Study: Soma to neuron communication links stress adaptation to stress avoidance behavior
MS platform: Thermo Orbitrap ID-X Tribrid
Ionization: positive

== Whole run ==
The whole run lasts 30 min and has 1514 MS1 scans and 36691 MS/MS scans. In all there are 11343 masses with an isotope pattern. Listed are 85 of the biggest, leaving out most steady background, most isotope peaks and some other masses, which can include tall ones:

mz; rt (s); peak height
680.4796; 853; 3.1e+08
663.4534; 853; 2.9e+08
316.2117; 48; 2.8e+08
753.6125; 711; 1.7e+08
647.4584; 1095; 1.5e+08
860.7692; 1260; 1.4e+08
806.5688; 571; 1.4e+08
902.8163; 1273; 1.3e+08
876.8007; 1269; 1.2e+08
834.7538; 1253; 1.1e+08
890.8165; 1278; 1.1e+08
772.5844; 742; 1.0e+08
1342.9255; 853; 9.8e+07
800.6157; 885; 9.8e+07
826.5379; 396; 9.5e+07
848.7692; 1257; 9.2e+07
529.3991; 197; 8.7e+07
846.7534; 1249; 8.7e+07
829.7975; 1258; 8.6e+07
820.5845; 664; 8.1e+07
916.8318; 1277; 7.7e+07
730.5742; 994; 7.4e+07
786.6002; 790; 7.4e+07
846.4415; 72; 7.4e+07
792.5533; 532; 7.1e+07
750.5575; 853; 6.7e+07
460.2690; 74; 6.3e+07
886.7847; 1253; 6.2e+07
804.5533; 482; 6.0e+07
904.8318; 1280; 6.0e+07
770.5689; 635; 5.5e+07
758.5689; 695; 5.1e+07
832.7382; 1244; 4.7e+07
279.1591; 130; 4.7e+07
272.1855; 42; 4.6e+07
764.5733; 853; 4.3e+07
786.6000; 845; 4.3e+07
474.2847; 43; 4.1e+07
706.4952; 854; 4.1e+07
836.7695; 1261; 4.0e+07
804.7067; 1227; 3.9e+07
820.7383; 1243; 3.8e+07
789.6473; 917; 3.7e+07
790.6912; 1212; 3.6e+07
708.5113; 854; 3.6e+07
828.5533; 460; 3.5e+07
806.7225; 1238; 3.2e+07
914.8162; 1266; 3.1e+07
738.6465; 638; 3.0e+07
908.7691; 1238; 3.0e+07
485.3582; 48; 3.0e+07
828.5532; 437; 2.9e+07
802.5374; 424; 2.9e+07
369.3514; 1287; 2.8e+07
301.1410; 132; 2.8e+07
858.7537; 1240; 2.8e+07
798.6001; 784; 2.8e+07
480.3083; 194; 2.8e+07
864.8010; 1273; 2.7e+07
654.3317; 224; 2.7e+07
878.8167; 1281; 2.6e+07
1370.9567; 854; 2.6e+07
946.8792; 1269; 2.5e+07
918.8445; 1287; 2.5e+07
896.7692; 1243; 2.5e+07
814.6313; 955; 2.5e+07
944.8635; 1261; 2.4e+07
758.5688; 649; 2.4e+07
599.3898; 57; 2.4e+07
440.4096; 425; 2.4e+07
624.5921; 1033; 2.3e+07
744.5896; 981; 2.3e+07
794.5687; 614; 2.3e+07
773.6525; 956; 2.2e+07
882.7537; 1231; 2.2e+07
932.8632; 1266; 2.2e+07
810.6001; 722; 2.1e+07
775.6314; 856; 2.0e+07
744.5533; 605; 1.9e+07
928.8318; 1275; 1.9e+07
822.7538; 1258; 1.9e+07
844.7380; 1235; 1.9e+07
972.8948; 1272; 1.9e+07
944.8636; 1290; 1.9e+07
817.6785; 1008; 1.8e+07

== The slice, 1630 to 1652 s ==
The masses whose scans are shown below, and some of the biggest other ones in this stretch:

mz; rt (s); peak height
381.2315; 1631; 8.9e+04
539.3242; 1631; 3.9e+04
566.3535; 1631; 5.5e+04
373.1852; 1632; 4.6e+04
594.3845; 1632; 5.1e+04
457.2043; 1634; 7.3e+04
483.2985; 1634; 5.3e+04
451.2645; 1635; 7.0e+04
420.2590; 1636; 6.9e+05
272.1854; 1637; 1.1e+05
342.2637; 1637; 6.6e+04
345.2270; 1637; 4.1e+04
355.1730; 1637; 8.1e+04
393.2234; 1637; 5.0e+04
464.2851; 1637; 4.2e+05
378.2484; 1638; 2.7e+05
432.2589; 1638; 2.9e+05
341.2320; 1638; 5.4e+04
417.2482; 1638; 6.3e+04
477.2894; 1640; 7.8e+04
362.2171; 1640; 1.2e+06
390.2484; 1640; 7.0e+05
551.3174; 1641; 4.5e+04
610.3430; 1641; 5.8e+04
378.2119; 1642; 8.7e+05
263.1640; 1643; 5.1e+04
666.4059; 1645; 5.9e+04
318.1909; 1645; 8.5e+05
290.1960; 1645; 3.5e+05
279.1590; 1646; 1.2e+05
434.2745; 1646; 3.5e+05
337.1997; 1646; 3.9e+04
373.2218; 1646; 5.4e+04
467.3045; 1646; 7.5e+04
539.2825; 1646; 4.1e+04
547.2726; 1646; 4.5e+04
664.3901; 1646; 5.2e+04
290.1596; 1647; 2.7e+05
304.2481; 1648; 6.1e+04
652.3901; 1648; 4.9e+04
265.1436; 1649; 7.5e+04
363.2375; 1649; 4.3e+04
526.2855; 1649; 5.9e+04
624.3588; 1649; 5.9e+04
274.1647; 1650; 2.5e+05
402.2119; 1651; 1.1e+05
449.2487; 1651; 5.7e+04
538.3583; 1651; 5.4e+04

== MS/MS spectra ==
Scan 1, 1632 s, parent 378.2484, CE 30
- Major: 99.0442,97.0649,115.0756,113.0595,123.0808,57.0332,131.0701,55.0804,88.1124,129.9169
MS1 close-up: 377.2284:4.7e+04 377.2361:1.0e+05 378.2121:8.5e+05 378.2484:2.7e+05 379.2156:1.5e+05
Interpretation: The ion is C18H36NO7+.
Peak assignments:
  57.0332: C3H5O+
  97.0649: C6H9O+
  99.0442: C5H7O2+
  113.0595: C6H9O2+
  115.0756: C6H11O2+
  123.0808: C8H11O+
  131.0701: C6H11O3+

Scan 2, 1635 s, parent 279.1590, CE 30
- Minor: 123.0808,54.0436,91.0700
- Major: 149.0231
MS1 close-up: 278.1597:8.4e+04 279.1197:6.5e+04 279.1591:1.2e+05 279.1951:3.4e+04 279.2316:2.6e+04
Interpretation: Likely formula C16H22O4 ([M+H]+, ion C16H23O4+). The spectrum may be mixed.
Peak assignments:
  123.0808: C8H11O+ (C8H12O3 lost)
  149.0231: C8H5O3+ (C8H18O lost)
Possible structures for C16H22O4 [M+H]+ (probability):
  26% Dibutyl phthalate, CCCCOC(=O)c1ccccc1C(=O)OCCCC
  5% Diisobutyl phthalate, CC(C)COC(=O)c1ccccc1C(=O)OCC(C)C
  4% Octyl hydrogen phthalate, CCCCCCCCOC(=O)c1ccccc1C(=O)O
  65% something else

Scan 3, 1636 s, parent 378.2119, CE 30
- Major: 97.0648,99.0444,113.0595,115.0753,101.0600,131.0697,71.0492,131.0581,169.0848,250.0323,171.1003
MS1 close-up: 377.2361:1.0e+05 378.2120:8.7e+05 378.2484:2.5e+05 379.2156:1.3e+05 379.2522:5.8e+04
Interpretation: The ion is C17H32NO8+. This scan alone may not settle the call.
Peak assignments:
  71.0492: C4H7O+
  97.0648: C6H9O+
  99.0444: C5H7O2+
  101.0600: C5H9O2+
  113.0595: C6H9O2+
  115.0753: C6H11O2+
  131.0697: C6H11O3+
  169.0848: C9H13O3+

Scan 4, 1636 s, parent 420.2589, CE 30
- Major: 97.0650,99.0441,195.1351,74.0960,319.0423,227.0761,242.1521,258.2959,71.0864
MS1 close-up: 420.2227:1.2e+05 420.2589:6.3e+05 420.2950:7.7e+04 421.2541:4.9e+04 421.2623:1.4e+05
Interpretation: Tentative composition C20H38NO8+. This scan alone may not settle the call.
Peak assignments:
  71.0864: C5H11+
  97.0650: C6H9O+
  99.0441: C5H7O2+
  227.0761: C7H15O8+ (C13H23N lost)

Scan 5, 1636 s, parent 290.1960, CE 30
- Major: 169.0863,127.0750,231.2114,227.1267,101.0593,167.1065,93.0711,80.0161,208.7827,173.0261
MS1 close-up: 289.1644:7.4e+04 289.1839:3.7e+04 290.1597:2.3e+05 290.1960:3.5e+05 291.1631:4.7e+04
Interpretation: Tentative composition C14H28NO5+. This scan alone may not settle the call. Much of the strong signal is not assigned to this ion.

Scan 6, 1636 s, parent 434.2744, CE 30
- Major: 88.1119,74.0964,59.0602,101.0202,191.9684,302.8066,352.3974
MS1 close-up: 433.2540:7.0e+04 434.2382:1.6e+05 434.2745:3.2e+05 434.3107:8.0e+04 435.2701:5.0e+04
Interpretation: Tentative composition C21H40NO8+. This ion alone may not settle the call. Much of the strong signal is not assigned to this ion.

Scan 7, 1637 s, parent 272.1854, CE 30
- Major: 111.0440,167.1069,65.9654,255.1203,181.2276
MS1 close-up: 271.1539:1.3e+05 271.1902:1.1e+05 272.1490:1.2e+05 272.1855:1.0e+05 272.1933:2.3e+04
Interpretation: Tentative composition C14H26NO4+. The spectrum may be mixed.
Peak assignments:
  111.0440: C6H7O2+ (C8H19NO2 lost)
  167.1069: C10H15O2+ (C4H11NO2 lost)

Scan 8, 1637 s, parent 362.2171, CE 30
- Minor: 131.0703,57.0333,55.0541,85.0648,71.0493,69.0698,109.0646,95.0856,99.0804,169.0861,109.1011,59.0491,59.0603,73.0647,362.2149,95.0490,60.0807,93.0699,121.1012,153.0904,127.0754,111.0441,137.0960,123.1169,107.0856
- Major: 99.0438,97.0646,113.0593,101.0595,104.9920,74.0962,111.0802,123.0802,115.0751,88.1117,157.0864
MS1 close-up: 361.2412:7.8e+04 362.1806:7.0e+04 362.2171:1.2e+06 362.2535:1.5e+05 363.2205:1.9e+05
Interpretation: The ion is C17H32NO7+.
Peak assignments:
  55.0541: C4H7+
  57.0333: C3H5O+
  59.0491: C3H7O+
  69.0698: C5H9+
  71.0493: C4H7O+
  73.0647: C4H9O+
  85.0648: C5H9O+
  93.0699: C7H9+
  95.0490: C6H7O+
  95.0856: C7H11+
  97.0646: C6H9O+
  99.0438: C5H7O2+
  99.0804: C6H11O+
  101.0595: C5H9O2+
  107.0856: C8H11+
  109.0646: C7H9O+
  109.1011: C8H13+
  111.0441: C6H7O2+
  111.0802: C7H11O+
  113.0593: C6H9O2+
  115.0751: C6H11O2+
  121.1012: C9H13+
  123.0802: C8H11O+
  123.1169: C9H15+
  127.0754: C7H11O2+
  131.0703: C6H11O3+
  137.0960: C9H13O+
  153.0904: C9H13O2+
  157.0864: C8H13O3+
  169.0861: C9H13O3+ (C8H19NO4 lost)
  362.2149: C17H32NO7+ (precursor)

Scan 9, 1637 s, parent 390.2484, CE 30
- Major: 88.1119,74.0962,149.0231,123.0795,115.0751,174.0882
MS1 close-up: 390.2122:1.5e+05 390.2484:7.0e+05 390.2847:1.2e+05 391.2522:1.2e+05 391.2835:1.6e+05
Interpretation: Tentative composition C19H36NO7+. This scan alone may not settle the call.
Peak assignments:
  74.0962: C4H12N+
  88.1119: C5H14N+
  115.0751: C6H11O2+
  123.0795: C8H11O+
  149.0231: C8H5O3+

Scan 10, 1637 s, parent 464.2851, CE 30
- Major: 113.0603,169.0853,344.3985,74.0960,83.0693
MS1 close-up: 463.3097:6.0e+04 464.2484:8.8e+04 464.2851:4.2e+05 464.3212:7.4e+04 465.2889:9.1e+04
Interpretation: Tentative composition C22H42NO9+. This scan alone may not settle the call.
Peak assignments:
  113.0603: C6H9O2+
  169.0853: C9H13O3+

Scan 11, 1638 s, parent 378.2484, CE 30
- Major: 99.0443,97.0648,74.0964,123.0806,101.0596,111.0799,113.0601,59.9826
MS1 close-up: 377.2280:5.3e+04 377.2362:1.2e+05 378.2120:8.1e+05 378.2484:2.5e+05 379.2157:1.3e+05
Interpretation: Tentative composition C18H36NO7+. The spectrum may be mixed.
Peak assignments:
  74.0964: C4H12N+
  97.0648: C6H9O+
  99.0443: C5H7O2+
  101.0596: C5H9O2+
  111.0799: C7H11O+
  113.0601: C6H9O2+
  123.0806: C8H11O+

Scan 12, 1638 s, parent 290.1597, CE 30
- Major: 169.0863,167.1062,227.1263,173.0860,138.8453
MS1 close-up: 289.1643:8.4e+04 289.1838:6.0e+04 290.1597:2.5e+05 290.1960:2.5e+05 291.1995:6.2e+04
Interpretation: The ion is C13H24NO6+.
Peak assignments:
  167.1062: C10H15O2+ (C3H9NO4 lost)
  169.0863: C9H13O3+ (C4H11NO3 lost)
Possible structures for C13H23NO6 [M+H]+ (probability):
  26% diethyl 2-[(2S)-4-methyl-1-nitropentan-2-yl]propanedioate, CCOC(=O)C(C(=O)OCC)C(CC(C)C)C[N+](=O)[O-]
  74% something else

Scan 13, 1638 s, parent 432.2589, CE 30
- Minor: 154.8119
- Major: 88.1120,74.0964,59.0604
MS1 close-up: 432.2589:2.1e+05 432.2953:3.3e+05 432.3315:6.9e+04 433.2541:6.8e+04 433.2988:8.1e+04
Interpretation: Tentative composition C21H38NO8+. This scan alone may not settle the call. The spectrum may be mixed.
Peak assignments:
  74.0964: C4H12N+
  88.1120: C5H14N+

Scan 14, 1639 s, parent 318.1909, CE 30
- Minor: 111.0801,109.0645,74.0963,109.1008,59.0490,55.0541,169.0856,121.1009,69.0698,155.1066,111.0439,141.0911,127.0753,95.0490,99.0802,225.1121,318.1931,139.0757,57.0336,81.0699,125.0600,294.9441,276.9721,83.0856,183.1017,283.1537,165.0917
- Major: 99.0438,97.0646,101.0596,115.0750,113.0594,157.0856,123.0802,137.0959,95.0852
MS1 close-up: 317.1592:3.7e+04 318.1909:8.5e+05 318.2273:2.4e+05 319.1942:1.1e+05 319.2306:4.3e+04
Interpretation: The ion is C15H28NO6+.
Peak assignments:
  55.0541: C4H7+
  57.0336: C3H5O+
  59.0490: C3H7O+
  69.0698: C5H9+
  81.0699: C6H9+
  83.0856: C6H11+
  95.0490: C6H7O+
  95.0852: C7H11+
  97.0646: C6H9O+
  99.0438: C5H7O2+
  99.0802: C6H11O+
  101.0596: C5H9O2+
  109.0645: C7H9O+
  109.1008: C8H13+
  111.0439: C6H7O2+
  111.0801: C7H11O+
  113.0594: C6H9O2+
  115.0750: C6H11O2+
  121.1009: C9H13+ (C6H15NO6 lost)
  123.0802: C8H11O+ (C7H17NO5 lost)
  125.0600: C7H9O2+ (C8H19NO4 lost)
  127.0753: C7H11O2+ (C8H17NO4 lost)
  137.0959: C9H13O+ (C6H15NO5 lost)
  139.0757: C8H11O2+ (C7H17NO4 lost)
  141.0911: C8H13O2+ (C7H15NO4 lost)
  155.1066: C9H15O2+ (C6H13NO4 lost)
  157.0856: C8H13O3+ (C7H15NO3 lost)
  165.0917: C10H13O2+
  169.0856: C9H13O3+ (C6H15NO3 lost)
  183.1017: C10H15O3+ (C5H13NO3 lost)
  225.1121: C12H17O4+
  283.1537: C15H23O5+ (H2O + NH3 lost)
  318.1931: C15H28NO6+ (precursor)

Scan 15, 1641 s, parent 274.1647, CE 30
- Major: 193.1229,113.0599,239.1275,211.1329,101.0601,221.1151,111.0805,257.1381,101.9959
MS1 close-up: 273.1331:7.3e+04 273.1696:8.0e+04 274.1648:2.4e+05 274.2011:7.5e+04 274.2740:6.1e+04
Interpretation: Likely formula C13H20O5 ([M+NH4]+, ion C13H24NO5+).
Peak assignments:
  101.0601: C5H9O2+ (C8H15NO3 lost)
  111.0805: C7H11O+ (C6H13NO4 lost)
  113.0599: C6H9O2+ (C7H15NO3 lost)
  193.1229: C12H17O2+
  211.1329: C12H19O3+ (CH5NO2 lost)
  239.1275: C13H19O4+ (H2O + NH3 lost)
  257.1381: C13H21O5+ (NH3 lost)
Possible structures for C13H20O5 [M+NH4]+ (probability):
  20% CC1CC(C)(C2OC(=O)C(C)C(O)C2C)OC1=O
  8% CC(=O)C1(C)CC2(O)CC(C)(C(C)=O)OC2(C)O1
  72% something else

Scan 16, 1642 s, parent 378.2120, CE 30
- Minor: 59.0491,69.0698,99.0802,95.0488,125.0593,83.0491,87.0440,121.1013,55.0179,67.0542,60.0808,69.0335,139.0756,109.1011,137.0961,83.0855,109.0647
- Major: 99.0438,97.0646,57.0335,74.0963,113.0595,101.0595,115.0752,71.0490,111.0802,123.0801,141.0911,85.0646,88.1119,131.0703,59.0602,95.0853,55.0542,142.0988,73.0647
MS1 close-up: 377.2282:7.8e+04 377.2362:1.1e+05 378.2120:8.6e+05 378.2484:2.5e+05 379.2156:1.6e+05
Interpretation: The ion is C17H32NO8+.
Peak assignments:
  55.0179: C3H3O+
  55.0542: C4H7+
  57.0335: C3H5O+
  59.0491: C3H7O+
  67.0542: C5H7+
  69.0335: C4H5O+
  69.0698: C5H9+
  71.0490: C4H7O+
  73.0647: C4H9O+
  83.0491: C5H7O+
  83.0855: C6H11+
  85.0646: C5H9O+
  87.0440: C4H7O2+
  95.0488: C6H7O+
  95.0853: C7H11+
  97.0646: C6H9O+
  99.0438: C5H7O2+
  99.0802: C6H11O+
  101.0595: C5H9O2+
  109.0647: C7H9O+
  109.1011: C8H13+
  111.0802: C7H11O+
  113.0595: C6H9O2+
  115.0752: C6H11O2+
  121.1013: C9H13+
  123.0801: C8H11O+
  125.0593: C7H9O2+
  131.0703: C6H11O3+
  137.0961: C9H13O+
  139.0756: C8H11O2+
  141.0911: C8H13O2+

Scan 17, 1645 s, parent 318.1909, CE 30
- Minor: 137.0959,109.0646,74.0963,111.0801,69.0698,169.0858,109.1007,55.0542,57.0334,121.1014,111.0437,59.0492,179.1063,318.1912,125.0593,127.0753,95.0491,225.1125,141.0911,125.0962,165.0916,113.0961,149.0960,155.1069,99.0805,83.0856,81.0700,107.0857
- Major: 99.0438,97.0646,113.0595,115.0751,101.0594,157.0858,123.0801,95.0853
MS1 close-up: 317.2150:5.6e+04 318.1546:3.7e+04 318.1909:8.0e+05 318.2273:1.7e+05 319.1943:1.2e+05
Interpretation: The ion is C15H28NO6+.
Peak assignments:
  55.0542: C4H7+
  57.0334: C3H5O+
  59.0492: C3H7O+
  69.0698: C5H9+
  81.0700: C6H9+
  83.0856: C6H11+
  95.0491: C6H7O+
  95.0853: C7H11+
  97.0646: C6H9O+
  99.0438: C5H7O2+
  99.0805: C6H11O+
  101.0594: C5H9O2+
  107.0857: C8H11+
  109.0646: C7H9O+
  109.1007: C8H13+
  111.0437: C6H7O2+
  111.0801: C7H11O+
  113.0595: C6H9O2+
  113.0961: C7H13O+
  115.0751: C6H11O2+
  121.1014: C9H13+ (C6H15NO6 lost)
  123.0801: C8H11O+ (C7H17NO5 lost)
  125.0593: C7H9O2+ (C8H19NO4 lost)
  125.0962: C8H13O+ (C7H15NO5 lost)
  127.0753: C7H11O2+ (C8H17NO4 lost)
  137.0959: C9H13O+ (C6H15NO5 lost)
  141.0911: C8H13O2+ (C7H15NO4 lost)
  149.0960: C10H13O+
  155.1069: C9H15O2+ (C6H13NO4 lost)
  157.0858: C8H13O3+ (C7H15NO3 lost)
  165.0916: C10H13O2+
  169.0858: C9H13O3+ (C6H15NO3 lost)
  225.1125: C12H17O4+
  318.1912: C15H28NO6+ (precursor)

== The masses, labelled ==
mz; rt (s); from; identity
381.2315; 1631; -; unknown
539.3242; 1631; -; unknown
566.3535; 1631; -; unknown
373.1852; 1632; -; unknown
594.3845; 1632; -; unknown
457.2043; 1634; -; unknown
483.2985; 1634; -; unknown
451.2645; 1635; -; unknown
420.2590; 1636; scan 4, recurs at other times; tentatively C20H38NO8+ (perhaps background, or a peak's tail)
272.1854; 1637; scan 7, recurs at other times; tentatively C14H26NO4+ (the spectrum may be mixed) (perhaps background, or a peak's tail)
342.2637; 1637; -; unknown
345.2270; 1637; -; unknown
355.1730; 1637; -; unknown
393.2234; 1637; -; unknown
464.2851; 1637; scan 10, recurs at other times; tentatively C22H42NO9+ (perhaps background, or a peak's tail)
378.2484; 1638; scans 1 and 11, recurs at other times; C18H36NO7+ (perhaps background, or a peak's tail)
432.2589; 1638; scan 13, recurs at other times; tentatively C21H38NO8+ (the spectrum may be mixed) (perhaps background, or a peak's tail)
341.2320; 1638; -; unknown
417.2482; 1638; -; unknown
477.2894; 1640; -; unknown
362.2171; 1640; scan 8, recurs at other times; C17H32NO7+ (perhaps background, or a peak's tail)
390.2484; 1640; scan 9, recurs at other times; tentatively C19H36NO7+ (perhaps background, or a peak's tail)
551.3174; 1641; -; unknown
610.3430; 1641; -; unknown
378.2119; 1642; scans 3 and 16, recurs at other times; probably C17H32NO8+ (perhaps background, or a peak's tail)
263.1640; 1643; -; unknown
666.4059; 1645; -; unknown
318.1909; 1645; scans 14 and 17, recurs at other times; C15H28NO6+ (perhaps background, or a peak's tail)
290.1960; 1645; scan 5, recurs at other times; tentatively C14H28NO5+ (the spectrum may be mixed) (perhaps background, or a peak's tail)
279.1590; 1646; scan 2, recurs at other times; probably C16H22O4 [M+H]+ (the spectrum may be mixed) (perhaps background, or a peak's tail)
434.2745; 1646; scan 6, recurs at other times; tentatively C21H40NO8+ (the spectrum may be mixed) (perhaps background, or a peak's tail)
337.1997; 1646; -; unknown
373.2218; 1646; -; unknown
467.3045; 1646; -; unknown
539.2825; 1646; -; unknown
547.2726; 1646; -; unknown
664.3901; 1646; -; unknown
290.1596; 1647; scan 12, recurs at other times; C13H24NO6+ (perhaps background, or a peak's tail)
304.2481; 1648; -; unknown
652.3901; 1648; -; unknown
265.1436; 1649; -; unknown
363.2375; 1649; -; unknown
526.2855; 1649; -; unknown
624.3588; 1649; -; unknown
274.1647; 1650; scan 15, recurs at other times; probably C13H20O5 [M+NH4]+ (perhaps background, or a peak's tail)
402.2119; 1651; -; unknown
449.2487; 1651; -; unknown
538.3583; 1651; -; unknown